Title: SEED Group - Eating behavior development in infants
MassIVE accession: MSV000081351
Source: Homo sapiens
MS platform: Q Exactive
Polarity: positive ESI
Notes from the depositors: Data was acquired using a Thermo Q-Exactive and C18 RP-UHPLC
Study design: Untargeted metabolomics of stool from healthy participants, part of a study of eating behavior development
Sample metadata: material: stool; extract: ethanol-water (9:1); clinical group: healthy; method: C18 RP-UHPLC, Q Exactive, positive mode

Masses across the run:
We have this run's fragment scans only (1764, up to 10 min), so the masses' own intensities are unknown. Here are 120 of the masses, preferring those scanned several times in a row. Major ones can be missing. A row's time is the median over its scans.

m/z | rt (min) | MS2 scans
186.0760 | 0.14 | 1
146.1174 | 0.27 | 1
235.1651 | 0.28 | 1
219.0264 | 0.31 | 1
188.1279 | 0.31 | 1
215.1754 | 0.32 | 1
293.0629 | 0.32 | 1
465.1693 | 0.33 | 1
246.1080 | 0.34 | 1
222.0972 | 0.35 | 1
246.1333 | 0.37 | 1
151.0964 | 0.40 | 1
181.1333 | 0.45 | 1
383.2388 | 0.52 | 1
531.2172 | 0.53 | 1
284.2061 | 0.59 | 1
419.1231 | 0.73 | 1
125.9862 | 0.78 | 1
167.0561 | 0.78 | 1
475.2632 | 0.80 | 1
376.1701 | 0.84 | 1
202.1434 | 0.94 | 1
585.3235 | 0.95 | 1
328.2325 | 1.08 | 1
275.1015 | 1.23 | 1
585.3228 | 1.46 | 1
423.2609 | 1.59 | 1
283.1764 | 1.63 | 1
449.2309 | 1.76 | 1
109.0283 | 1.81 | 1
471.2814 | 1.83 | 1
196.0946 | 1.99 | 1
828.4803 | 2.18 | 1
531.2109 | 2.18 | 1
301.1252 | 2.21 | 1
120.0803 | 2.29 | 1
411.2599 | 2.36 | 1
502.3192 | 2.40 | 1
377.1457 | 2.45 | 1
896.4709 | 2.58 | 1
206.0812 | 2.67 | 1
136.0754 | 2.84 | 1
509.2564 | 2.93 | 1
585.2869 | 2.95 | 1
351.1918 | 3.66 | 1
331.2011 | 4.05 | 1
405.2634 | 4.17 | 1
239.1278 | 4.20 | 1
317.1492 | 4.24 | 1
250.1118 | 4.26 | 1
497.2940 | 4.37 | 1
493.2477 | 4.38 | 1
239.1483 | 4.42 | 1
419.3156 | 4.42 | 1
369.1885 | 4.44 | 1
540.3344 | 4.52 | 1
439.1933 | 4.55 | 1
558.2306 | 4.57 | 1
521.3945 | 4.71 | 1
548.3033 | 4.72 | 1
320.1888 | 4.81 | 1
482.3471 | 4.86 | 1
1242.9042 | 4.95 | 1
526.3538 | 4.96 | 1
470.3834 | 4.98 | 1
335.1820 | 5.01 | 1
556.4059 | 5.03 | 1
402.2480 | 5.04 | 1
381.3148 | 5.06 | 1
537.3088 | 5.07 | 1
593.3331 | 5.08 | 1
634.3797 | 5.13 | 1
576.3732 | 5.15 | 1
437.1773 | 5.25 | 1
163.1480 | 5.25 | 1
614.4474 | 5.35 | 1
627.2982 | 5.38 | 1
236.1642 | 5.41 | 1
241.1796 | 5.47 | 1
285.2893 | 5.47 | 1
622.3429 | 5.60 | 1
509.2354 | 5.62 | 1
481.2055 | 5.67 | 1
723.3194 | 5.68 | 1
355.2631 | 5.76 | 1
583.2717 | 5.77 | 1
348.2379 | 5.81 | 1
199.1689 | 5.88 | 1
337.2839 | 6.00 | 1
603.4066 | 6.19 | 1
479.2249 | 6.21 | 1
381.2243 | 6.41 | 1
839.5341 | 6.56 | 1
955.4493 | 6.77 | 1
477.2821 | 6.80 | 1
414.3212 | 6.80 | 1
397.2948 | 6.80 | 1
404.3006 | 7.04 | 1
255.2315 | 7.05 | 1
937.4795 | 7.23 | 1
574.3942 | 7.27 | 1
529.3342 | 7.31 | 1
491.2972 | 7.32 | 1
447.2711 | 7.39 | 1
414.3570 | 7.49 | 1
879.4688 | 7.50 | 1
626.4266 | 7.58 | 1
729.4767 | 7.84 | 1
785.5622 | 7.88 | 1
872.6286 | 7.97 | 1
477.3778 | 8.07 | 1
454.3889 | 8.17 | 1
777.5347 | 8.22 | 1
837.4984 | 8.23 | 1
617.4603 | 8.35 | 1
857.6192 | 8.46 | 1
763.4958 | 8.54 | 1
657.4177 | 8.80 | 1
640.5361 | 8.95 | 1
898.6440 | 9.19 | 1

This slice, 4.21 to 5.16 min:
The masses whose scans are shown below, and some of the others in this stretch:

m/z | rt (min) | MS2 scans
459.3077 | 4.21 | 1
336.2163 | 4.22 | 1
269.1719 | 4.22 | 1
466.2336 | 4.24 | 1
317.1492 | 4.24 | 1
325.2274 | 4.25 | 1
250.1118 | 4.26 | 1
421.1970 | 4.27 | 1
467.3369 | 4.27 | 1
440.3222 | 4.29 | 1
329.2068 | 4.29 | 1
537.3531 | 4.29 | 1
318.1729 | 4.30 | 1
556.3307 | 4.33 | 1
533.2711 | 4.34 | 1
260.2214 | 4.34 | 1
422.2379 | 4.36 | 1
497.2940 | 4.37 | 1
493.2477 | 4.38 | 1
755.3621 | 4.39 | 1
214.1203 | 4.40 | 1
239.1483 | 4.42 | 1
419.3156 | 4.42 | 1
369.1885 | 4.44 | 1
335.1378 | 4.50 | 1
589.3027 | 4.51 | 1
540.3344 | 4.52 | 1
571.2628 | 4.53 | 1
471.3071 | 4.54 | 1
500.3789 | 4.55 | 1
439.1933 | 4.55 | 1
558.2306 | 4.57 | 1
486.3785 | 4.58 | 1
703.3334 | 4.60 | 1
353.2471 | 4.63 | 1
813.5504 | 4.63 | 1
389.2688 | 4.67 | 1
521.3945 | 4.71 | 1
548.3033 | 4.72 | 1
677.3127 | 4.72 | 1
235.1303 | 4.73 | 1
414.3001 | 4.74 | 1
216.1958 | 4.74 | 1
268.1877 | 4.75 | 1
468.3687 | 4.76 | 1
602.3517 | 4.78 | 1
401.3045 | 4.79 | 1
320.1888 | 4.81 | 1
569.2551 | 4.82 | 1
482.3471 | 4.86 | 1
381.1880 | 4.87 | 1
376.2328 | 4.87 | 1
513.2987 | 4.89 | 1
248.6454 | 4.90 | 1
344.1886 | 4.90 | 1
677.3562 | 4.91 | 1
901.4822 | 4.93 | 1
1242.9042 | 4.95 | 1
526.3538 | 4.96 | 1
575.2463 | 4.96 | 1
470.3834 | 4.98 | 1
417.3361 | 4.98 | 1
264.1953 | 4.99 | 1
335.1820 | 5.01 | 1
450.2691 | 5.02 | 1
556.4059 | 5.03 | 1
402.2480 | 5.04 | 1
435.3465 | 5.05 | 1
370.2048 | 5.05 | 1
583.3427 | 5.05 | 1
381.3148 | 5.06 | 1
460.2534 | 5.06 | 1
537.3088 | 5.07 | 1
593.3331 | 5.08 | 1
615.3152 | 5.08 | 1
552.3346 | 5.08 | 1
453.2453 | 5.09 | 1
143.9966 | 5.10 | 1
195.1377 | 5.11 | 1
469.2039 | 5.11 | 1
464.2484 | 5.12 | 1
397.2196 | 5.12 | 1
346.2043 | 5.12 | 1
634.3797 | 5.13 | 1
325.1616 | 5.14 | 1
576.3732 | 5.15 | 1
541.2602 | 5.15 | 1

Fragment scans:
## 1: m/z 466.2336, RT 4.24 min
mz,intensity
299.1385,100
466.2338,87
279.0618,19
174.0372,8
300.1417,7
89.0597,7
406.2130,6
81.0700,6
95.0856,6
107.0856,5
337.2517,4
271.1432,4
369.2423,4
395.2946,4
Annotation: Likely formula C26H31N3O5 ([M+H]+, ion C26H32N3O5+). A better scan would help confirm this. Estimated probability 0.72.
Peaks: 81.0700: C6H9+ | 95.0856: C7H11+ | 107.0856: C8H11+ | 271.1432: C16H19N2O2+ | 299.1385: C17H19N2O3+ | 406.2130: C24H28N3O3+ loss of C2H4O2 | 466.2338: precursor

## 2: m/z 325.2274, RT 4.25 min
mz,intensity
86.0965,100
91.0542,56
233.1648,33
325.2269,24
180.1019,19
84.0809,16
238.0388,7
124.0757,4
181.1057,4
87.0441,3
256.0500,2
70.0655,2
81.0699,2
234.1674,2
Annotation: C21H29N2O, [M]+: Denatonium or an isomer (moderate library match). CC[N+](CC)(CC(=O)Nc1c(C)cccc1C)Cc1ccccc1. Compound class: Organic acids and derivatives / Carboxylic acids and derivatives.
Peaks: 84.0809: C5H10N+ | 86.0965: C5H12N+ | 91.0542: C7H7+ | 233.1648: C14H21N2O+ loss of C7H8 | 325.2269: precursor

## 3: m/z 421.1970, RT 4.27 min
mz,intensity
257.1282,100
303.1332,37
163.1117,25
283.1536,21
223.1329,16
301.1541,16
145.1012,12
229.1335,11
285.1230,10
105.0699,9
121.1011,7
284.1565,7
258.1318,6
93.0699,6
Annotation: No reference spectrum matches. Tentative formulas, best first: C21H29N2O7+ 0.60. If C21H29N2O7+: assigned ions: 303.1332 C16H19N2O4+, 301.1541 C17H21N2O3+, 285.1230 C16H17N2O3+, 283.1536 C15H23O5+, 257.1282 C15H17N2O2+, 229.1335 C14H17N2O+, 223.1329 C13H19O3+, 163.1117 C11H15O+, 145.1012 C11H13+, 121.1011 C9H13+, 105.0699 C8H9+, 93.0699 C7H9+.

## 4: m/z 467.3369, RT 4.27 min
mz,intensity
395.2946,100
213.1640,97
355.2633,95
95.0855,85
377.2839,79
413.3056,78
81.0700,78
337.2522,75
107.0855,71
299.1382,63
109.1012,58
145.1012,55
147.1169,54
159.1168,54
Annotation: Composition C27H47O6+; not identified further. Estimated probability 0.90.
Peaks: 81.0700: C6H9+ | 95.0855: C7H11+ | 107.0855: C8H11+ | 109.1012: C8H13+ | 145.1012: C11H13+ | 147.1169: C11H15+ | 159.1168: C12H15+ | 213.1640: C16H21+ | 337.2522: C24H33O+ | 355.2633: C24H35O2+ | 377.2839: C27H37O+ | 395.2946: C27H39O2+ | 413.3056: C27H41O3+ loss of 3 H2O

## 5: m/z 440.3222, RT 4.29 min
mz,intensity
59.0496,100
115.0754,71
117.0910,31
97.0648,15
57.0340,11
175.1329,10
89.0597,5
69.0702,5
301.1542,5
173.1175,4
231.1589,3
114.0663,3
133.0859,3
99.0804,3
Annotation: Likely formula C21H42O8 ([M+NH4]+, ion C21H46NO8+). Estimated probability 0.98. Class: Organooxygen compounds.
Structure candidates for C21H42O8 [M+NH4]+, most likely first: 10% CC(O)COC(C)COC(C)COC(C)COC(C)COC(C)COCC1CO1 (in silico) | 3% CC(=O)COC(C)COC(C)COC(C)COC(C)COC(C)COC(C)CO (in silico) | 87% something else
Peaks: 57.0340: C3H5O+ | 59.0496: C3H7O+ | 69.0702: C5H9+ | 89.0597: C4H9O2+ | 97.0648: C6H9O+ | 115.0754: C6H11O2+ | 117.0910: C6H13O2+ | 173.1175: C9H17O3+ | 175.1329: C9H19O3+

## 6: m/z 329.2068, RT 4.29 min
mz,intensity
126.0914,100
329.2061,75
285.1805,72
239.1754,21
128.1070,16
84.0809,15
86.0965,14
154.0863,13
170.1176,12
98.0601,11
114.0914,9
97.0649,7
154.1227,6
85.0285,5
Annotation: Composition C16H29N2O5+; not identified further. Estimated probability 0.99.
Peaks: 84.0809: C5H10N+ | 85.0285: C4H5O2+ | 86.0965: C5H12N+ | 97.0649: C6H9O+ | 98.0601: C5H8NO+ | 114.0914: C6H12NO+ | 126.0914: C7H12NO+ | 128.1070: C7H14NO+ | 154.0863: C8H12NO2+ | 154.1227: C9H16NO+ | 170.1176: C9H16NO2+ | 239.1754: C13H23N2O2+ loss of C3H6O3 | 285.1805: C14H25N2O4+ loss of C2H4O | 329.2061: precursor

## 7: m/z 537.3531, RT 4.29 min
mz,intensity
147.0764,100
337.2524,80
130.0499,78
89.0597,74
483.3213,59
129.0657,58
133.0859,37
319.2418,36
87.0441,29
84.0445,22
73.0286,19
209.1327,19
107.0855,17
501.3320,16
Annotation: Tentative: Gln-CA (C29H48N2O7, [M+H]+), CC(CCC(=O)NC(CCC(N)=O)C(=O)O)C1CCC2C3C(O)CC4CC(O)CCC4(C)C3CC(O)C12C, or a close isomer. Could also be Gln-aMCA (CC(CCC(=O)NC(CCC(N)=O)C(=O)O)C1CCC2C3C(O)C(O)C4CC(O)CCC4(C)C3CCC12C).
Peaks: 84.0445: C4H6NO+ | 107.0855: C8H11+ | 129.0657: C5H9N2O2+ | 130.0499: C5H8NO3+ | 147.0764: C5H11N2O3+ | 209.1327: C16H17+ | 483.3213: C29H43N2O4+ loss of 3 H2O | 501.3320: C29H45N2O5+ loss of 2 H2O

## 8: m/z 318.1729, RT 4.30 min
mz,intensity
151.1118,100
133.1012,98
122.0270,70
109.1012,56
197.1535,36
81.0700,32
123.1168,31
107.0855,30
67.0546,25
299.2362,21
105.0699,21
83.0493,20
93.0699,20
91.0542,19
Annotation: Likely formula C15H27NO4S ([M+H]+, ion C15H28NO4S+). Estimated probability 0.96. Class: Carboxylic acids and derivatives.
Peaks: 67.0546: C5H7+ | 81.0700: C6H9+ | 83.0493: C5H7O+ | 91.0542: C7H7+ | 93.0699: C7H9+ | 105.0699: C8H9+ | 107.0855: C8H11+ | 109.1012: C8H13+ | 122.0270: C3H8NO2S+ | 123.1168: C9H15+ | 151.1118: C10H15O+ | 197.1535: C12H21O2+

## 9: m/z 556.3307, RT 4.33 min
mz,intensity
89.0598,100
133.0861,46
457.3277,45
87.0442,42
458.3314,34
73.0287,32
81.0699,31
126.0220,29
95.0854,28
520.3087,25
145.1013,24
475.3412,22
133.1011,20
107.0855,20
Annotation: Likely formula C25H46O12 ([M+NH4]+, ion C25H50NO12+). A better scan would help confirm this. Estimated probability 0.73.
Peaks: 73.0287: C3H5O2+ | 81.0699: C6H9+ | 87.0442: C4H7O2+ | 89.0598: C4H9O2+ | 95.0854: C7H11+ | 107.0855: C8H11+ | 145.1013: C11H13+

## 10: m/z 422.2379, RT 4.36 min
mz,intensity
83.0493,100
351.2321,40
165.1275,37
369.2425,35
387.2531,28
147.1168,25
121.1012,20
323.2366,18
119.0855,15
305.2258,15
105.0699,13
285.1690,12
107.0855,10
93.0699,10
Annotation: Likely formula C19H32O9 ([M+NH4]+, ion C19H36NO9+). Estimated probability 0.81.
Peaks: 83.0493: C5H7O+ | 93.0699: C7H9+ | 105.0699: C8H9+ | 107.0855: C8H11+ | 119.0855: C9H11+ | 121.1012: C9H13+ | 147.1168: C11H15+ | 165.1275: C11H17O+ | 285.1690: C15H25O5+

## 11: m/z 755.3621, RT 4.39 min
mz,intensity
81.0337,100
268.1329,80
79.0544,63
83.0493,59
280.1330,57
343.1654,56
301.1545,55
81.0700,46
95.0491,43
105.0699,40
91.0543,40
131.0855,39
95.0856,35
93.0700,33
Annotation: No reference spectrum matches. Formula: undetermined. Small ions: 131.0855 C10H11+, 105.0699 C8H9+, 95.0856 C7H11+, 95.0491 C6H7O+, 93.0700 C7H9+, 91.0543 C7H7+, 83.0493 C5H7O+, 81.0700 C6H9+, 81.0337 C5H5O+, 79.0544 C6H7+. Often a marker: 91.0543 (benzyl or tropylium); isomers are possible.

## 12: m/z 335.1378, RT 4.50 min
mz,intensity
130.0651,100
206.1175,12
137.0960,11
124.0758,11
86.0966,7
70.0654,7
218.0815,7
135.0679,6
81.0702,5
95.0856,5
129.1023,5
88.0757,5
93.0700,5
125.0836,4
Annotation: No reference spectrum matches. Tentative formulas, best first: C20H19N2O3+ 0.63. Top candidate: [M+H]+ of C20H18N2O3. If C20H19N2O3+: peaks explained: 218.0815 C12H12NO3+, 137.0960 C9H13O+, 130.0651 C9H8N+, 124.0758 C7H10NO+, 95.0856 C7H11+, 93.0700 C7H9+, 88.0757 C4H10NO+, 81.0702 C6H9+, 70.0654 C4H8N+.

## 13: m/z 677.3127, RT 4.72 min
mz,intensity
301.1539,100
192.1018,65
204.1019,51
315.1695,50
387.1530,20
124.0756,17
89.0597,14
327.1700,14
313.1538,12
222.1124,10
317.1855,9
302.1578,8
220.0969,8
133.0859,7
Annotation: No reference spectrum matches. Formula: undetermined. Small ions: 124.0756 C7H10NO+, 89.0597 C4H9O2+.

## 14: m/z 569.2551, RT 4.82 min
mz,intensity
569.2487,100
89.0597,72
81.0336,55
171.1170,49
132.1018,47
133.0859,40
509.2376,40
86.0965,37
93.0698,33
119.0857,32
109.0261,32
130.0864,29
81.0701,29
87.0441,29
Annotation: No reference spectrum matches. Formula: undetermined. Small ions: 171.1170 C13H15+, 132.1018 C6H14NO2+, 130.0864 C6H12NO2+, 119.0857 C9H11+, 93.0698 C7H9+, 89.0597 C4H9O2+, 87.0441 C4H7O2+, 86.0965 C5H12N+, 81.0701 C6H9+, 81.0336 C5H5O+. Often a marker: 89.0597 (polyethylene glycol unit), 86.0965 (leucine or isoleucine immonium); isomers are possible.

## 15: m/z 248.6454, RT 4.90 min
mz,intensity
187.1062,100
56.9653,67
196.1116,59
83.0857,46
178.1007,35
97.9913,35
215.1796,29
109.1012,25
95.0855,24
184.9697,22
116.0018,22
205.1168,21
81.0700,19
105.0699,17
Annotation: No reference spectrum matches. Formula: undetermined.

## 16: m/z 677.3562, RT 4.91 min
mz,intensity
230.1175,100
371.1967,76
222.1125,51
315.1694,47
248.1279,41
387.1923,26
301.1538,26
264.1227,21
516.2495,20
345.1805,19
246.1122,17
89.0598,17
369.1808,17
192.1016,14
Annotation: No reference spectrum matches. Tentative formulas, best first: C35H54N2O9P+ 0.11. Small ions: 89.0598 C4H9O2+. Often a marker: 89.0598 (polyethylene glycol unit); isomers are possible.

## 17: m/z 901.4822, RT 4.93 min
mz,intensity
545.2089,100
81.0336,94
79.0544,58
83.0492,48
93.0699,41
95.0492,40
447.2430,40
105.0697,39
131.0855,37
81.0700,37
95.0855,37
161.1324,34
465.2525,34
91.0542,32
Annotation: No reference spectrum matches. Formula: undetermined. Small ions: 161.1324 C12H17+, 131.0855 C10H11+, 105.0697 C8H9+, 95.0855 C7H11+, 95.0492 C6H7O+, 93.0699 C7H9+, 91.0542 C7H7+, 83.0492 C5H7O+, 81.0700 C6H9+, 81.0336 C5H5O+, 79.0544 C6H7+. Often a marker: 91.0542 (benzyl or tropylium); isomers are possible.

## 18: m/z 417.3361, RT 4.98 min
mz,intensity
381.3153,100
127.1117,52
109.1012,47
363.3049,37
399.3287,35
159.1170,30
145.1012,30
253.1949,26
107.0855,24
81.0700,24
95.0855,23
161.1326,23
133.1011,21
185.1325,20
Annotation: Composition C27H45O3+; not identified further. Estimated probability 1.00. Class: Steroids and steroid derivatives.
Peaks: 81.0700: C6H9+ | 95.0855: C7H11+ | 107.0855: C8H11+ | 109.1012: C8H13+ | 127.1117: C8H15O+ | 145.1012: C11H13+ | 159.1170: C12H15+ | 161.1326: C12H17+ | 185.1325: C14H17+ | 363.3049: C27H39+ loss of 3 H2O | 381.3153: C27H41O+ loss of 2 H2O

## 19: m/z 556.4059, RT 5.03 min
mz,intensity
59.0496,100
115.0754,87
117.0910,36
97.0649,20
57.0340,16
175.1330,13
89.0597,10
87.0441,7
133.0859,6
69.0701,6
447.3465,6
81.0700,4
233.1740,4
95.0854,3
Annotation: Likely formula C27H54O10 ([M+NH4]+, ion C27H58NO10+). Estimated probability 0.92. Class: Organooxygen compounds.
Structure candidates for C27H54O10 [M+NH4]+, most likely first: 11% CC(O)COC(C)COC(C)COC(C)COC(C)COC(C)COC(C)COC(C)COCC1CO1 (in silico) | 3% CC(CO)OCC(C)OCC(C)OCC(C)OCC(C)OCC(C)OCC(C)OCC(C)OCC1CO1 (in silico) | 86% something else
Peaks: 57.0340: C3H5O+ | 59.0496: C3H7O+ | 69.0701: C5H9+ | 81.0700: C6H9+ | 87.0441: C4H7O2+ | 89.0597: C4H9O2+ | 97.0649: C6H9O+ | 115.0754: C6H11O2+ | 117.0910: C6H13O2+ | 175.1330: C9H19O3+

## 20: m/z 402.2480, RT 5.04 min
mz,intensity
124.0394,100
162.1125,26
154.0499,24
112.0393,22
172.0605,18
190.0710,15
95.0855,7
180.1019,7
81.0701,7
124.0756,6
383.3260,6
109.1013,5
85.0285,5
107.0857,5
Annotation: Composition C20H36NO7+; not identified further. This ion alone may not settle the call. Estimated probability 0.93.
Peaks: 81.0701: C6H9+ | 85.0285: C4H5O2+ | 95.0855: C7H11+ | 107.0857: C8H11+ | 109.1013: C8H13+ | 112.0393: C5H6NO2+ | 124.0394: C6H6NO2+ | 124.0756: C7H10NO+ | 154.0499: C7H8NO3+ | 162.1125: C7H16NO3+ | 172.0605: C7H10NO4+ | 180.1019: C10H14NO2+ | 190.0710: C7H12NO5+

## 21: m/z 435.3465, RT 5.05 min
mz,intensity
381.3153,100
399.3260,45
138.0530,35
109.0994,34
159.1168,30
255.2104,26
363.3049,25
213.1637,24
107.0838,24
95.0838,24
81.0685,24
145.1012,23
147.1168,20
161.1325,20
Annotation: Composition C27H47O4+; not identified further. This ion alone may not settle the call. Estimated probability 0.96.
Peaks: 145.1012: C11H13+ | 147.1168: C11H15+ | 159.1168: C12H15+ | 161.1325: C12H17+ | 213.1637: C16H21+ | 363.3049: C27H39+ | 381.3153: C27H41O+ loss of 3 H2O | 399.3260: C27H43O2+ loss of 2 H2O

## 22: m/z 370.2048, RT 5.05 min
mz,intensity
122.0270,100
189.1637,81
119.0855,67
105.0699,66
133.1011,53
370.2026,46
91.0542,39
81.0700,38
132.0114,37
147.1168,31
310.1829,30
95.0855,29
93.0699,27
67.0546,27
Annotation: Likely formula C19H31NO4S ([M+H]+, ion C19H32NO4S+). Estimated probability 0.91.
Structure candidates for C19H31NO4S [M+H]+, most likely first: 14% CCCCCCCC=CC=CC=CC(CC(=O)O)SCC(N)C(=O)O (in silico) | 86% something else
Peaks: 67.0546: C5H7+ | 81.0700: C6H9+ | 91.0542: C7H7+ | 93.0699: C7H9+ | 95.0855: C7H11+ | 105.0699: C8H9+ | 119.0855: C9H11+ | 122.0270: C3H8NO2S+ | 132.0114: C4H6NO2S+ | 147.1168: C11H15+ | 189.1637: C14H21+ | 310.1829: C17H28NO2S+ loss of C2H4O2 | 370.2026: precursor

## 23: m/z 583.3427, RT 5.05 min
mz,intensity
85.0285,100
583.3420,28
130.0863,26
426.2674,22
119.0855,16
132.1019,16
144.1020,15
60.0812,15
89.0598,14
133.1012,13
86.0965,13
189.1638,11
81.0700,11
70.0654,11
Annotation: Appears at about the same time as scan 19, and together they fit one molecule, C27H54O10, as [M+NH4]+ there and [M+2Na-H]+ here. Without that clue: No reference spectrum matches. Formula: undetermined. Small ions: 144.1020 C7H14NO2+, 132.1019 C6H14NO2+, 130.0863 C6H12NO2+, 119.0855 C9H11+, 89.0598 C4H9O2+, 86.0965 C5H12N+, 85.0285 C4H5O2+, 81.0700 C6H9+, 70.0654 C4H8N+, 60.0812 C3H10N+. Often a marker: 85.0285 (the acylcarnitine marker); isomers are possible.

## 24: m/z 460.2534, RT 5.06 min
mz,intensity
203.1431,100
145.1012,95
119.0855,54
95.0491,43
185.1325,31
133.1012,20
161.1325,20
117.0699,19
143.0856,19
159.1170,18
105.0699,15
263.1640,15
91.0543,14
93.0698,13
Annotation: Likely formula C22H34O9 ([M+NH4]+, ion C22H38NO9+). Estimated probability 0.96.
Peaks: 91.0543: C7H7+ | 93.0698: C7H9+ | 95.0491: C6H7O+ | 105.0699: C8H9+ | 117.0699: C9H9+ | 119.0855: C9H11+ | 143.0856: C11H11+ | 145.1012: C11H13+ | 159.1170: C12H15+ | 161.1325: C12H17+ | 185.1325: C14H17+ | 203.1431: C14H19O+ | 263.1640: C16H23O3+

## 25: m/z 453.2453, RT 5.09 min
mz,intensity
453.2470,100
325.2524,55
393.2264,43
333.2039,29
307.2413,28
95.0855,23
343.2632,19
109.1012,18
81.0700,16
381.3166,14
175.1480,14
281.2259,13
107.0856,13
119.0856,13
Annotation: Likely formula C22H38O8 ([M+Na]+, ion C22H38NaO8+). Estimated probability 0.71.
Peaks: 81.0700: C6H9+ | 95.0855: C7H11+ | 107.0856: C8H11+ | 109.1012: C8H13+ | 119.0856: C9H11+ | 175.1480: C13H19+ | 281.2259: C21H29+ | 333.2039: C18H30NaO4+ | 453.2470: precursor

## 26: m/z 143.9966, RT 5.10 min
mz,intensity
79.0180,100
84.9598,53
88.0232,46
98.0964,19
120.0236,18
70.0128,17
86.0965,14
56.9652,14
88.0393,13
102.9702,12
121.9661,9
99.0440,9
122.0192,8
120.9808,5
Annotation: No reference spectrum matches. Formula: undetermined. Small ions: 79.0180 C5H3O+.

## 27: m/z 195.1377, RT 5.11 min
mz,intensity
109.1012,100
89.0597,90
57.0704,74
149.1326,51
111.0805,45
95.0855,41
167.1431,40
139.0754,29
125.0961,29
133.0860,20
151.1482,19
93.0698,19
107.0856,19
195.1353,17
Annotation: Likely formula C12H18O2 ([M+H]+, ion C12H19O2+). Estimated probability 0.88.
Peaks: 57.0704: C4H9+ | 93.0698: C7H9+ | 95.0855: C7H11+ | 107.0856: C8H11+ loss of C4H8O2 | 109.1012: C8H13+ loss of C4H6O2 | 111.0805: C7H11O+ loss of C5H8O | 125.0961: C8H13O+ loss of C4H6O | 139.0754: C8H11O2+ loss of C4H8 | 149.1326: C11H17+ loss of CH2O2 | 151.1482: C11H19+ loss of CO2 | 167.1431: C11H19O+ loss of CO

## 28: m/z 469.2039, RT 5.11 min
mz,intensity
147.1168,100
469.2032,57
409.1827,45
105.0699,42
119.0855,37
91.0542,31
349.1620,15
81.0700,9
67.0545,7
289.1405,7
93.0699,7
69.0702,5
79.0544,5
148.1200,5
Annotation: Likely formula C21H34O10 ([M+Na]+, ion C21H34NaO10+). Estimated probability 0.93. Class: Carboxylic acids and derivatives.
Peaks: 67.0545: C5H7+ | 69.0702: C5H9+ | 79.0544: C6H7+ | 81.0700: C6H9+ | 91.0542: C7H7+ | 93.0699: C7H9+ | 105.0699: C8H9+ | 119.0855: C9H11+ | 147.1168: C11H15+ | 289.1405: C15H22NaO4+ | 349.1620: C17H26NaO6+ | 409.1827: C19H30NaO8+ loss of C2H4O2 | 469.2032: precursor

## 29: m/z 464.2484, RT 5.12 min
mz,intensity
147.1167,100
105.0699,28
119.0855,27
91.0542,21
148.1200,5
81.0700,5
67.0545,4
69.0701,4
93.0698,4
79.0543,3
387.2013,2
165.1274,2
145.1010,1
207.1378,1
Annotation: Appears at about the same time as scan 28, and together they fit one molecule, C21H34O10, as [M+Na]+ there and [M+NH4]+ here. That would make the ion C21H38NO10+.
Peaks: 67.0545: C5H7+ | 81.0700: C6H9+ | 91.0542: C7H7+ | 105.0699: C8H9+ | 119.0855: C9H11+ | 147.1167: C11H15+

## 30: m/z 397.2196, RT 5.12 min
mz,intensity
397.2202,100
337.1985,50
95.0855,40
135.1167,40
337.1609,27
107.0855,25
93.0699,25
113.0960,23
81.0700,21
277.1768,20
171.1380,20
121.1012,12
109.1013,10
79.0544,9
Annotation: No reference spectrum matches. Formula: undetermined. Losses from the precursor: C2H4O2 to 337.1985. Small ions: 171.1380 C10H19O2+, 135.1167 C10H15+, 121.1012 C9H13+, 113.0960 C7H13O+, 109.1013 C8H13+, 107.0855 C8H11+, 95.0855 C7H11+, 93.0699 C7H9+, 81.0700 C6H9+, 79.0544 C6H7+.

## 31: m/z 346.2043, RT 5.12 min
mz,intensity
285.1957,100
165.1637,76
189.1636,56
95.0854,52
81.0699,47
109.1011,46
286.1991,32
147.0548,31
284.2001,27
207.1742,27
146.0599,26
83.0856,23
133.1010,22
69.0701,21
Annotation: Likely formula C17H31NO4S ([M+H]+, ion C17H32NO4S+). Estimated probability 0.75. Class: Carboxylic acids and derivatives. A better scan would help confirm this.
Peaks: 69.0701: C5H9+ | 81.0699: C6H9+ | 83.0856: C6H11+ | 95.0854: C7H11+ | 109.1011: C8H13+ | 146.0599: C9H8NO+ | 165.1637: C12H21+ | 189.1636: C14H21+ | 207.1742: C14H23O+

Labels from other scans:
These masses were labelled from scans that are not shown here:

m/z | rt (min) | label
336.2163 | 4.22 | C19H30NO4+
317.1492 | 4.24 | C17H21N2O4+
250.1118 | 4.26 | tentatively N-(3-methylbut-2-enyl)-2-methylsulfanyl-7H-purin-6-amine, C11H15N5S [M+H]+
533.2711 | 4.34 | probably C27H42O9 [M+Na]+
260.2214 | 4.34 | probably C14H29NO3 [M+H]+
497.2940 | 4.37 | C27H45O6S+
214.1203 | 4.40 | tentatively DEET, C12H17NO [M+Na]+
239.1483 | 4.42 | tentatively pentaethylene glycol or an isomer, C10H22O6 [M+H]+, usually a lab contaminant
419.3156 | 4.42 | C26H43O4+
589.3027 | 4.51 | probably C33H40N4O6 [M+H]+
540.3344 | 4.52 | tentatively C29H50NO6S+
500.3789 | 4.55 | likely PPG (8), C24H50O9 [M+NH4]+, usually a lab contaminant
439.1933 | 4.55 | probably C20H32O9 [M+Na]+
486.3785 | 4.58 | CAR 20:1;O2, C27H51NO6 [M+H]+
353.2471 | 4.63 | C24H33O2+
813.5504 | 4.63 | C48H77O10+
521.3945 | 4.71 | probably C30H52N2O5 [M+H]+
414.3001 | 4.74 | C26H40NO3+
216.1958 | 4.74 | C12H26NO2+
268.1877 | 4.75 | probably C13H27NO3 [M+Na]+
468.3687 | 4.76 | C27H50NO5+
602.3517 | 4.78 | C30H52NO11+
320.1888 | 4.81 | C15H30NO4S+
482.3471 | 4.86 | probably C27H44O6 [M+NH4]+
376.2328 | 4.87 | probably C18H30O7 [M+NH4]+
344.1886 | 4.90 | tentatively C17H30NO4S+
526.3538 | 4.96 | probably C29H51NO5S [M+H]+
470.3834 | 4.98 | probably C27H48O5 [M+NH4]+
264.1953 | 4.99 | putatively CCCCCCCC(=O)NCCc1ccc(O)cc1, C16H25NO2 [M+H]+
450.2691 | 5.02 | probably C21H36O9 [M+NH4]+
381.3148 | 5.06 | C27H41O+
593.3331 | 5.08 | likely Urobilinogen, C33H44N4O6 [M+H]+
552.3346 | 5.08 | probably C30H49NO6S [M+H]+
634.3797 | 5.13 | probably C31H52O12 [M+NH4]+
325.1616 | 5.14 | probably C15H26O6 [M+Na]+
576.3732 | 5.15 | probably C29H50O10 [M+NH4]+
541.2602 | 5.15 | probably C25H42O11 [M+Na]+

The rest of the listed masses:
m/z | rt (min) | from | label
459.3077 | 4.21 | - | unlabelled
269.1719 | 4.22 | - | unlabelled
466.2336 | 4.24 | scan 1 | probably C26H31N3O5 [M+H]+
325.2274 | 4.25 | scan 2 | tentatively Denatonium or an isomer, C21H29N2O [M]+, usually a lab contaminant
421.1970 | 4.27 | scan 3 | unlabelled
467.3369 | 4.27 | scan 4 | C27H47O6+
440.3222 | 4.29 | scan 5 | probably C21H42O8 [M+NH4]+
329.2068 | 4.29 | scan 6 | C16H29N2O5+
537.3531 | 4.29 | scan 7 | tentatively Gln-CA or an isomer, C29H48N2O7 [M+H]+
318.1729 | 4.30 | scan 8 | probably C15H27NO4S [M+H]+
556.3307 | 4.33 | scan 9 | probably C25H46O12 [M+NH4]+
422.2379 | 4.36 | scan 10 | probably C19H32O9 [M+NH4]+
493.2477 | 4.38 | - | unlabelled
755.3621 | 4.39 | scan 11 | unlabelled
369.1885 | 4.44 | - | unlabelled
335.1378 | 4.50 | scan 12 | unlabelled
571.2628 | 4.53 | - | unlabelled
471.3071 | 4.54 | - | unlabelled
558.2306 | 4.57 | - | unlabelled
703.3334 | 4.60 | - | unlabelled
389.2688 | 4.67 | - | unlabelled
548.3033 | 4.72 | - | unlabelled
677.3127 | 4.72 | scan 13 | unlabelled
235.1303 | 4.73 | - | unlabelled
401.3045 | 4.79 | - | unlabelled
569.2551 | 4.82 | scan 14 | unlabelled
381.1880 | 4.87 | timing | probably [M+Na]+ of the molecule that gives 376.2328 (C18H30O7)
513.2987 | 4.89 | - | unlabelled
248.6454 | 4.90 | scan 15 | unlabelled
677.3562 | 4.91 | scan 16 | unlabelled
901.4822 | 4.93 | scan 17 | unlabelled
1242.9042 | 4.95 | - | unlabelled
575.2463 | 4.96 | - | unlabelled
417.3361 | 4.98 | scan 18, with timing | probably [M+H-2H2O]+ of the molecule that gives 470.3834 (C27H48O5)
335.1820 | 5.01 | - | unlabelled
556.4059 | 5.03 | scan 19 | probably C27H54O10 [M+NH4]+
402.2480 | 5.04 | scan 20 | probably C20H36NO7+
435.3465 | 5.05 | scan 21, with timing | probably [M+H-H2O]+ of the molecule that gives 470.3834 (C27H48O5)
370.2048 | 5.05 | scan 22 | probably C19H31NO4S [M+H]+
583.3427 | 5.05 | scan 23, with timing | probably [M+2Na-H]+ of the molecule that gives 556.4059 (C27H54O10)
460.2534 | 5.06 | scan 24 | probably C22H34O9 [M+NH4]+
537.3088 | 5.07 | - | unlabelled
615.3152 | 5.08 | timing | probably [M+Na]+ of the molecule that gives 593.3331 (likely Urobilinogen)
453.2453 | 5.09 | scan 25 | probably C22H38O8 [M+Na]+
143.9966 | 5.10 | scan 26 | unlabelled
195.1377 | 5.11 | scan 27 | probably C12H18O2 [M+H]+
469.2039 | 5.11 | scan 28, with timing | probably [M+Na]+ of the molecule that gives 464.2484 (C21H34O10)
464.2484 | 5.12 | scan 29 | probably C21H34O10 [M+NH4]+
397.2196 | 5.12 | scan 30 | unlabelled
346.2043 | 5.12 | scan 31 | probably C17H31NO4S [M+H]+

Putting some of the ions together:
- At 4.87 min, 2 masses probably come from one molecule, C18H30O7: 376.2328 [M+NH4]+ and 381.1880 [M+Na]+.
- At 4.98 min, 3 masses probably come from one molecule, C27H48O5: 470.3834 [M+NH4]+, 435.3465 [M+H-H2O]+ and 417.3361 [M+H-2H2O]+.
- At 5.03 min, 2 masses probably come from one molecule, C27H54O10: 556.4059 [M+NH4]+ and 583.3427 [M+2Na-H]+.
- At 5.08 min, 2 masses probably come from one molecule, likely Urobilinogen (C33H44N4O6): 593.3331 [M+H]+ and 615.3152 [M+Na]+.
- At 5.12 min, 2 masses probably come from one molecule, C21H34O10: 464.2484 [M+NH4]+ and 469.2039 [M+Na]+.